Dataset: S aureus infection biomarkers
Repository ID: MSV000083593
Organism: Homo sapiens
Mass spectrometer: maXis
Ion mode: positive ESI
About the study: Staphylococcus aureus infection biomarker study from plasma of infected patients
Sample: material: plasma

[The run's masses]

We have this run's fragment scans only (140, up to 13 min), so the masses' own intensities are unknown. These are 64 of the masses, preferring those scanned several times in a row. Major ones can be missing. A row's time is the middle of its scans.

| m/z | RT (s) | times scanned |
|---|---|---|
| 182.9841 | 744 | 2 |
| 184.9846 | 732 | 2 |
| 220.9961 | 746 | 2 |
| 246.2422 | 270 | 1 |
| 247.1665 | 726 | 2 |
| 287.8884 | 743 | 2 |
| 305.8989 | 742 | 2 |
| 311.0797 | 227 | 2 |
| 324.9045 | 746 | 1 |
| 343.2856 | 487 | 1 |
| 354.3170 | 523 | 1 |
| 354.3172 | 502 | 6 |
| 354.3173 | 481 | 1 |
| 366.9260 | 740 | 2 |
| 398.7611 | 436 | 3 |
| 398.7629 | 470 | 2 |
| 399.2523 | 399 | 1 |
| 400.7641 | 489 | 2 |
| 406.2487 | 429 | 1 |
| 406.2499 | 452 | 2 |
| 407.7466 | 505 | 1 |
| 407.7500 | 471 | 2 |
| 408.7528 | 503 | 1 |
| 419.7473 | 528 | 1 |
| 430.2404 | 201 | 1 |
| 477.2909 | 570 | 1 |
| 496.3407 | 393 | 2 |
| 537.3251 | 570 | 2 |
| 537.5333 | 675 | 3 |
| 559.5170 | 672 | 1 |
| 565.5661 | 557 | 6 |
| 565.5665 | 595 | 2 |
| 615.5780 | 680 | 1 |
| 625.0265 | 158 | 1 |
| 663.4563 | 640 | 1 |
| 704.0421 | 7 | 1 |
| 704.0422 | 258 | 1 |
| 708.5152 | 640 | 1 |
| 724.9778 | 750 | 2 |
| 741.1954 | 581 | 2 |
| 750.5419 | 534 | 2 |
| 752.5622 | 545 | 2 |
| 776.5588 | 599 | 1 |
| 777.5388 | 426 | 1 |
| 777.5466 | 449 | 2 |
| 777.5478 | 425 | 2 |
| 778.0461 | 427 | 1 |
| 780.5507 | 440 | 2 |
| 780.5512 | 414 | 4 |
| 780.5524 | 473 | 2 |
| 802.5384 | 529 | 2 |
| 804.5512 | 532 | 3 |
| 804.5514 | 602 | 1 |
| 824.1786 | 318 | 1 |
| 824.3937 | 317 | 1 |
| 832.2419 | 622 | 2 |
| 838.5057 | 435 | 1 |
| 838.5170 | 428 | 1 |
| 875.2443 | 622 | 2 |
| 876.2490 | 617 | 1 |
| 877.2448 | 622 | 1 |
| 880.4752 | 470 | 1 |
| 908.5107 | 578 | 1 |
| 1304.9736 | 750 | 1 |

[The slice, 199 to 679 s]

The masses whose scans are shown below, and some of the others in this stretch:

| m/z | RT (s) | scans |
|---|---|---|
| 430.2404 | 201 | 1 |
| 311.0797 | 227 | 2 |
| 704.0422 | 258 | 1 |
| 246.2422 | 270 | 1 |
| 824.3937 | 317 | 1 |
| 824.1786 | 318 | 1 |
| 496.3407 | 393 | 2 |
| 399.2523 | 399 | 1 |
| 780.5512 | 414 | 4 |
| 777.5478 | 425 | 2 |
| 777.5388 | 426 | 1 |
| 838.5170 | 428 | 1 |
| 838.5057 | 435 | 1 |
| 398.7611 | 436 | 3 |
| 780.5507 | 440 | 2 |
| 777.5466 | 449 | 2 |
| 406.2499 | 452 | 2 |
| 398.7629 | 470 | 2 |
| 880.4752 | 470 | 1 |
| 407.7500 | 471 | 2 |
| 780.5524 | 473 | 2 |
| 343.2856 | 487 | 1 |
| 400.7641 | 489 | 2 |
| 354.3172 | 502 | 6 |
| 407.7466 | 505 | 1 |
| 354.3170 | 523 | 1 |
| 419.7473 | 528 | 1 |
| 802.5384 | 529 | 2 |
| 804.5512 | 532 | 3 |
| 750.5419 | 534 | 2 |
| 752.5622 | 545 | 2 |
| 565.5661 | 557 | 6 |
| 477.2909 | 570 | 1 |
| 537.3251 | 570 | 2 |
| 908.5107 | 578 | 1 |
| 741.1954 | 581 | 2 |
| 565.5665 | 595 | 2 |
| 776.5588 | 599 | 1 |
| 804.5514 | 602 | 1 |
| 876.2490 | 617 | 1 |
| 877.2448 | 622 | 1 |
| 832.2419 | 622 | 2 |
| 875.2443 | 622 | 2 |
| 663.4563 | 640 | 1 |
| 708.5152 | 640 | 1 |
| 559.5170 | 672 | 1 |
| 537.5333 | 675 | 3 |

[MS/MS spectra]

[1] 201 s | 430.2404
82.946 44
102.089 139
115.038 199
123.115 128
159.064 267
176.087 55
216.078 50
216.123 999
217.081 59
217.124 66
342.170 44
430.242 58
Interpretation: Likely COC(=O)CCC(=O)OCCN1C(C)(C)CC(OC(=O)CCC(=O)OC)CC1(C)C (C21H35NO8, [M+H]+). Class: Carboxylic acids and derivatives.
Candidates for C21H35NO8 [M+H]+, with the chance of each: COC(=O)CCC(=O)OCCN1C(C)(C)CC(OC(=O)CCC(=O)OC)CC1(C)C 77% | not listed 23%
Fragment ions: 115.038 C5H7O3+ (piece *C(=O)CCC(=O)OC) | 123.115 C9H15+ | 159.064 C7H11O4+ (piece *CCOC(=O)CCC(=O)OC) | 216.123 C10H18NO4+ | 342.170 C20H24NO4+ | 430.242 C21H36NO8+ precursor

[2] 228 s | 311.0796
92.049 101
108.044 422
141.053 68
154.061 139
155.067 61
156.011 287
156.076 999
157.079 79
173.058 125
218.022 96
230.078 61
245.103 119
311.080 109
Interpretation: Likely Sulfadimethoxine, COc1cc(NS(=O)(=O)c2ccc(N)cc2)nc(OC)n1 (C12H14N4O4S, [M+H]+). Class: Benzene and substituted derivatives.
Candidates for C12H14N4O4S [M+H]+, with the chance of each: Sulfadimethoxine, COc1cc(NS(=O)(=O)c2ccc(N)cc2)nc(OC)n1 78% | sulphamoprine, COc1cc(OC)nc(NS(=O)(=O)c2ccc(N)cc2)n1 9% | Sulfadoxine, COc1ncnc(NS(=O)(=O)c2ccc(N)cc2)c1OC 5% | not listed 8%
Fragment ions: 92.049 C6H6N+ (piece *c1ccc(N)cc1) | 108.044 C6H6NO+ | 141.053 C7H9O3+ (C5H6N4OS lost) | 154.061 C6H8N3O2+ (piece *Nc1cc(OC)nc(OC)n1) | 156.011 C6H6NO2S+ (piece *S(=O)(=O)c1ccc(N)cc1) | 156.076 C6H10N3O2+ (piece *Nc1cc(OC)nc(OC)n1) | 218.022 C6H8N3O4S+ (piece *S(=O)(=O)Nc1cc(OC)nc(OC)n1) | 245.103 C12H13N4O2+ (H2O2S lost) | 311.080 C12H15N4O4S+ precursor

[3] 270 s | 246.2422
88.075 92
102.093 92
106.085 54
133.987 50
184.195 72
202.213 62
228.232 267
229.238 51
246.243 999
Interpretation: Composition C14H32NO2+; not identified further.
Fragment ions: 228.232 C14H30NO+ (H2O lost) | 246.243 C14H32NO2+ precursor

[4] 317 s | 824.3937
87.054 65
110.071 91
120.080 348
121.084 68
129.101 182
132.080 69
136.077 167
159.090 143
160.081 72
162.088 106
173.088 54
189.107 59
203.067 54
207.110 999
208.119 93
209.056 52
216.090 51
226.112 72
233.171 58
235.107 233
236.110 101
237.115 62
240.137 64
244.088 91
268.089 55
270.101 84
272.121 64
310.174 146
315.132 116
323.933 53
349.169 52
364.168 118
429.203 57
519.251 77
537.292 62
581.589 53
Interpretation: By mass alone: 132.080 C9H10N+, 87.054 C3H7N2O+. Formula: undetermined. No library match.

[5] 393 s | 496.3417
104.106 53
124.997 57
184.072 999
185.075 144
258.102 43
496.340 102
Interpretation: lysophosphatidylcholine; LPC 16:0; C24H50NO7P; [M+H]+.
Fragment ions: 104.106 C5H14NO+ | 496.340 C24H51NO7P+ precursor

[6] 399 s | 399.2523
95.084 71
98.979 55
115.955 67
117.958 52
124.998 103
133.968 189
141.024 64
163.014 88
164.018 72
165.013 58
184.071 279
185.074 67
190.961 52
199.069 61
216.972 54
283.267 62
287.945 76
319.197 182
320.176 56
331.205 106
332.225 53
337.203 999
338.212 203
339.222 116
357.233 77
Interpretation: Best ion formula, uncertain: C18H40O7P+. A better scan would help confirm this. Much of the strong signal is not assigned to this ion.

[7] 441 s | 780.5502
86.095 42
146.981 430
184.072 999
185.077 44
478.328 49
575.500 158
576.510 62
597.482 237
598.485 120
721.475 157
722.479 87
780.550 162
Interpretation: Best ion formula, uncertain: C42H80NNaO8P+.
Fragment ions: 86.095 C5H12N+ | 146.981 C2H5NaO4P+ | 721.475 C39H71NaO8P+ (C3H9N lost) | 780.550 C42H80NNaO8P+ precursor

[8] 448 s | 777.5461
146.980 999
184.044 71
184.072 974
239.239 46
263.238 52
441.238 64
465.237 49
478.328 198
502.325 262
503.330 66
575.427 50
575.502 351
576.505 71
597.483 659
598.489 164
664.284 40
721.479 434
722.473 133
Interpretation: Neutral losses: C4H8 to 721.479, C6H12O6 to 597.483. Formula: undetermined. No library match.

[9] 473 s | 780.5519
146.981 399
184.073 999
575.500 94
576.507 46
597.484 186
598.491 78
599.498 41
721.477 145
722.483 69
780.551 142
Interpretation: Best ion formula, uncertain: C42H80NNaO8P+. Class: Glycerophospholipids.
Fragment ions: 146.981 C2H5NaO4P+ | 721.477 C39H71NaO8P+ (C3H9N lost) | 780.551 C42H80NNaO8P+ precursor

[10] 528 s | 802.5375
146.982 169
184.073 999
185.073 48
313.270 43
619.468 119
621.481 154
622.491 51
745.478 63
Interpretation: Composition C44H78NNaO8P+; not identified further.
Fragment ions: 146.982 C2H5NaO4P+ | 313.270 C19H37O3+ | 745.478 C41H71NaO8P+ (C3H7N lost)

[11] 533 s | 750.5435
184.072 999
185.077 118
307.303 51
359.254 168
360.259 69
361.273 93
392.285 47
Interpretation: Composition C43H77NO7P+; not identified further. Class: Glycerophospholipids.
Fragment ions: 359.254 C23H35O3+ | 361.273 C23H37O3+

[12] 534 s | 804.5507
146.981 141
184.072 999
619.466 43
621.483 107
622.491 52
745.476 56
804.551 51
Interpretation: [M+H]+ of PC 38:7, C46H78NO8P.
Fragment ions: 745.476 C43H70O8P+ (C3H9N lost) | 804.551 C46H79NO8P+ precursor

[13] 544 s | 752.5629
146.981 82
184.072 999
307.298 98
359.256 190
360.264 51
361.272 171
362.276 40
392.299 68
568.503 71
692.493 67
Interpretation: Best ion formula, uncertain: C43H79NO7P+. Class: Glycerophospholipids.
Fragment ions: 307.298 C21H39O+ | 359.256 C23H35O3+ | 361.272 C23H37O3+ | 692.493 C40H71NO6P+ (C3H8O lost)

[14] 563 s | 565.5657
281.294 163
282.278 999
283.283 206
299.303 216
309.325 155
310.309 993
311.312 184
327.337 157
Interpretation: [M+H]+ of C36H72N2O2; probably N-[2-(hexadecanoylamino)ethyl]octadecanamide, CCCCCCCCCCCCCCCCCC(=O)NCCNC(=O)CCCCCCCCCCCCCCC or a near isomer. Class: Fatty Acyls.
Fragment ions: 281.294 C18H37N2+ | 282.278 C18H36NO+ | 299.303 C18H39N2O+ | 309.325 C20H41N2+ | 310.309 C20H40NO+ | 327.337 C20H43N2O+

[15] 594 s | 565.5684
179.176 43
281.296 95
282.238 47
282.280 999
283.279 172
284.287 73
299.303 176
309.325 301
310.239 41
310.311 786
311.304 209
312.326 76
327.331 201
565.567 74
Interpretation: [M+H]+ of C36H72N2O2; probably N-[2-(hexadecanoylamino)ethyl]octadecanamide, CCCCCCCCCCCCCCCCCC(=O)NCCNC(=O)CCCCCCCCCCCCCCC or a near isomer.
Fragment ions: 281.296 C18H37N2+ | 282.280 C18H36NO+ | 299.303 C18H39N2O+ | 309.325 C20H41N2+ | 310.311 C20H40NO+ | 311.304 C19H39N2O+ | 312.326 C20H42NO+ | 565.567 C36H73N2O2+ precursor

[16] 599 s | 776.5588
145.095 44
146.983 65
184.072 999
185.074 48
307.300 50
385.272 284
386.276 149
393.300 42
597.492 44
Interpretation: Composition C45H79NO7P+; not identified further. Class: Glycerophospholipids.
Fragment ions: 146.983 C4H4O4P+ | 307.300 C21H39O+ | 393.300 C24H41O4+

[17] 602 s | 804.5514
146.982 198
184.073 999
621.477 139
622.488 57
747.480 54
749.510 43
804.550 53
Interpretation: Composition C44H80NNaO8P+; not identified further. Class: Glycerophospholipids.

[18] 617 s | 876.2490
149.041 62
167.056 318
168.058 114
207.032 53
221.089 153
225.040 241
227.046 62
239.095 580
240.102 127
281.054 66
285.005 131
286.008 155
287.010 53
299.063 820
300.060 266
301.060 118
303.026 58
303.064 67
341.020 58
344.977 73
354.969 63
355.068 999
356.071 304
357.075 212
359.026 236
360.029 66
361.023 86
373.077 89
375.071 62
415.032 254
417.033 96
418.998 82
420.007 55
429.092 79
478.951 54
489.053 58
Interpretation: Likely siloxane background ion.

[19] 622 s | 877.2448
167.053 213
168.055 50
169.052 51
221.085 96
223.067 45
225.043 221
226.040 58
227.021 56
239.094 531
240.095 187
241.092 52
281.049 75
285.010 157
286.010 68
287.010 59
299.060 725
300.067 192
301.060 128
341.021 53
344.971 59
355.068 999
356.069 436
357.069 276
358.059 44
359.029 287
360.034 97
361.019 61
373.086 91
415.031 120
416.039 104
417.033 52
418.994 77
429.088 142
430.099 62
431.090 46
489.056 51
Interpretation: Likely siloxane background ion.

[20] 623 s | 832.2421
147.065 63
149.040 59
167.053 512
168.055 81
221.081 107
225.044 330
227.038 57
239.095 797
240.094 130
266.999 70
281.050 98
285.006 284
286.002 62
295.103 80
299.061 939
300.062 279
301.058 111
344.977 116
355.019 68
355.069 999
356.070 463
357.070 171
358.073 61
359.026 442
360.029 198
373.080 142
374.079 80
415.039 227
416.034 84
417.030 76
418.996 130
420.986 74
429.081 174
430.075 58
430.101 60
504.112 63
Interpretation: Likely siloxane background ion.

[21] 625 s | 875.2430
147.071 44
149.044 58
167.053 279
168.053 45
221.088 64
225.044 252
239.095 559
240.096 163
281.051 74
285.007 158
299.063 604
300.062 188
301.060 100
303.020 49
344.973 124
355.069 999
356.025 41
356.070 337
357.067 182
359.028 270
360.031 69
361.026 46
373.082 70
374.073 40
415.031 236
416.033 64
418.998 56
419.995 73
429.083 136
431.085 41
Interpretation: Likely siloxane background ion.

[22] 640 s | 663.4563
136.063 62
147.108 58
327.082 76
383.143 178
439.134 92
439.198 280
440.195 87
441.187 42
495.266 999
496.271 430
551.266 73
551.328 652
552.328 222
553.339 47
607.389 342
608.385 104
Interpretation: Level 3: C42H63O4P | [M+H]+ | Tris(2,4-di-tert-butylphenyl)phosphate or isomer | c1c(C(C)(C)C)ccc(OP(=O)(Oc2ccc(C(C)(C)C)cc2C(C)(C)C)Oc2ccc(C(C)(C)C)cc2C(C)(C)C)c1C(C)(C)C.
Fragment ions: 383.143 C22H24O4P+ | 495.266 C30H40O4P+ (C12H24 lost) | 551.328 C34H48O4P+ (C8H16 lost) | 553.339 C34H50O4P+ (C8H14 lost) | 607.389 C38H56O4P+ (C4H8 lost)

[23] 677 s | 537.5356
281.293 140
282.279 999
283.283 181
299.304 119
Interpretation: Tentatively N-[2-(hexadecanoylamino)ethyl]hexadecanamide, CCCCCCCCCCCCCCCC(=O)NCCNC(=O)CCCCCCCCCCCCCCC or a related isomer (C34H68N2O2, [M+H]+). Class: Fatty Acyls.
Fragment ions: 281.293 C18H37N2+ | 282.279 C18H36NO+ | 299.304 C18H39N2O+

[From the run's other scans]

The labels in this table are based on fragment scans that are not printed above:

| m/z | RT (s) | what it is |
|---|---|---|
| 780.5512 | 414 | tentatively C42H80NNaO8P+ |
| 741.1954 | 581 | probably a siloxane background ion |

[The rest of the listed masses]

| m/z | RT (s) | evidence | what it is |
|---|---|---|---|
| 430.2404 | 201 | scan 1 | likely COC(=O)CCC(=O)OCCN1C(C)(C)CC(OC(=O)CCC(=O)OC)CC1(C)C, C21H35NO8 [M+H]+, usually a lab contaminant |
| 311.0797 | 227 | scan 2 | likely Sulfadimethoxine, C12H14N4O4S [M+H]+, often an added standard |
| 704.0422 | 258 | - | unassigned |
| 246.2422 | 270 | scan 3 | C14H32NO2+ |
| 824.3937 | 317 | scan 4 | unassigned |
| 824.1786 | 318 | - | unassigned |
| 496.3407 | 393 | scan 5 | LPC 16:0, C24H50NO7P [M+H]+ |
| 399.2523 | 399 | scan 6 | tentatively C18H40O7P+ (the spectrum may be mixed) |
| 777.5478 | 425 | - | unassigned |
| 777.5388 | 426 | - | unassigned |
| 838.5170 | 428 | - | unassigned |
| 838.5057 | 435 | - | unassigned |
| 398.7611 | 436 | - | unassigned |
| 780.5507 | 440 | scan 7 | tentatively C42H80NNaO8P+ |
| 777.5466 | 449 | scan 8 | unassigned |
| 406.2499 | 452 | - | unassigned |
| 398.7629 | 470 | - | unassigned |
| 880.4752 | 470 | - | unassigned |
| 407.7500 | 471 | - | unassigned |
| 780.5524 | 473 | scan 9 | tentatively C42H80NNaO8P+ |
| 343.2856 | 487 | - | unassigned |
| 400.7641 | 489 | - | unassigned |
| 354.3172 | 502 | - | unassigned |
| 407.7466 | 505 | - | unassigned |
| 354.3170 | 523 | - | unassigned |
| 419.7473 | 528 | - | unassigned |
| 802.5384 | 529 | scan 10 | C44H78NNaO8P+ |
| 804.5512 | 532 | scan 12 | PC 38:7, C46H78NO8P [M+H]+ |
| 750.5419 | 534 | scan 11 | C43H77NO7P+ |
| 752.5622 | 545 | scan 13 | tentatively C43H79NO7P+ |
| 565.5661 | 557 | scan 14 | likely N-[2-(hexadecanoylamino)ethyl]octadecanamide or an isomer, C36H72N2O2 [M+H]+, usually a lab contaminant |
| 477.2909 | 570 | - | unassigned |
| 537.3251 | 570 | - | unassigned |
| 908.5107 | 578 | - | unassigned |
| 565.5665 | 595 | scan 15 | likely N-[2-(hexadecanoylamino)ethyl]octadecanamide or an isomer, C36H72N2O2 [M+H]+, usually a lab contaminant |
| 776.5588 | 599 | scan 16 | C45H79NO7P+ |
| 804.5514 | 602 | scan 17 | C44H80NNaO8P+ |
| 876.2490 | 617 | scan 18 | probably a siloxane background ion |
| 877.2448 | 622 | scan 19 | probably a siloxane background ion |
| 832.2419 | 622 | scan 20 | probably a siloxane background ion |
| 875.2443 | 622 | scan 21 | probably a siloxane background ion |
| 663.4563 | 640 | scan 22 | tentatively Tris(2,4-di-tert-butylphenyl)phosphate or an isomer, C42H63O4P [M+H]+, usually a lab contaminant |
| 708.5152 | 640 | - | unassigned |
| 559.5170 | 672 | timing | probably [M+Na]+ of the molecule that gives 537.5333 (tentatively N-[2-(hexadecanoylamino)ethyl]hexadecanamide or an isomer), usually a lab contaminant |
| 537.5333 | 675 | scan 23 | tentatively N-[2-(hexadecanoylamino)ethyl]hexadecanamide or an isomer, C34H68N2O2 [M+H]+, usually a lab contaminant |

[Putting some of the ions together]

- At 675 s, 2 masses probably come from one molecule, tentatively N-[2-(hexadecanoylamino)ethyl]hexadecanamide or an isomer (C34H68N2O2), usually a lab contaminant: 537.5333 [M+H]+ and 559.5170 [M+Na]+.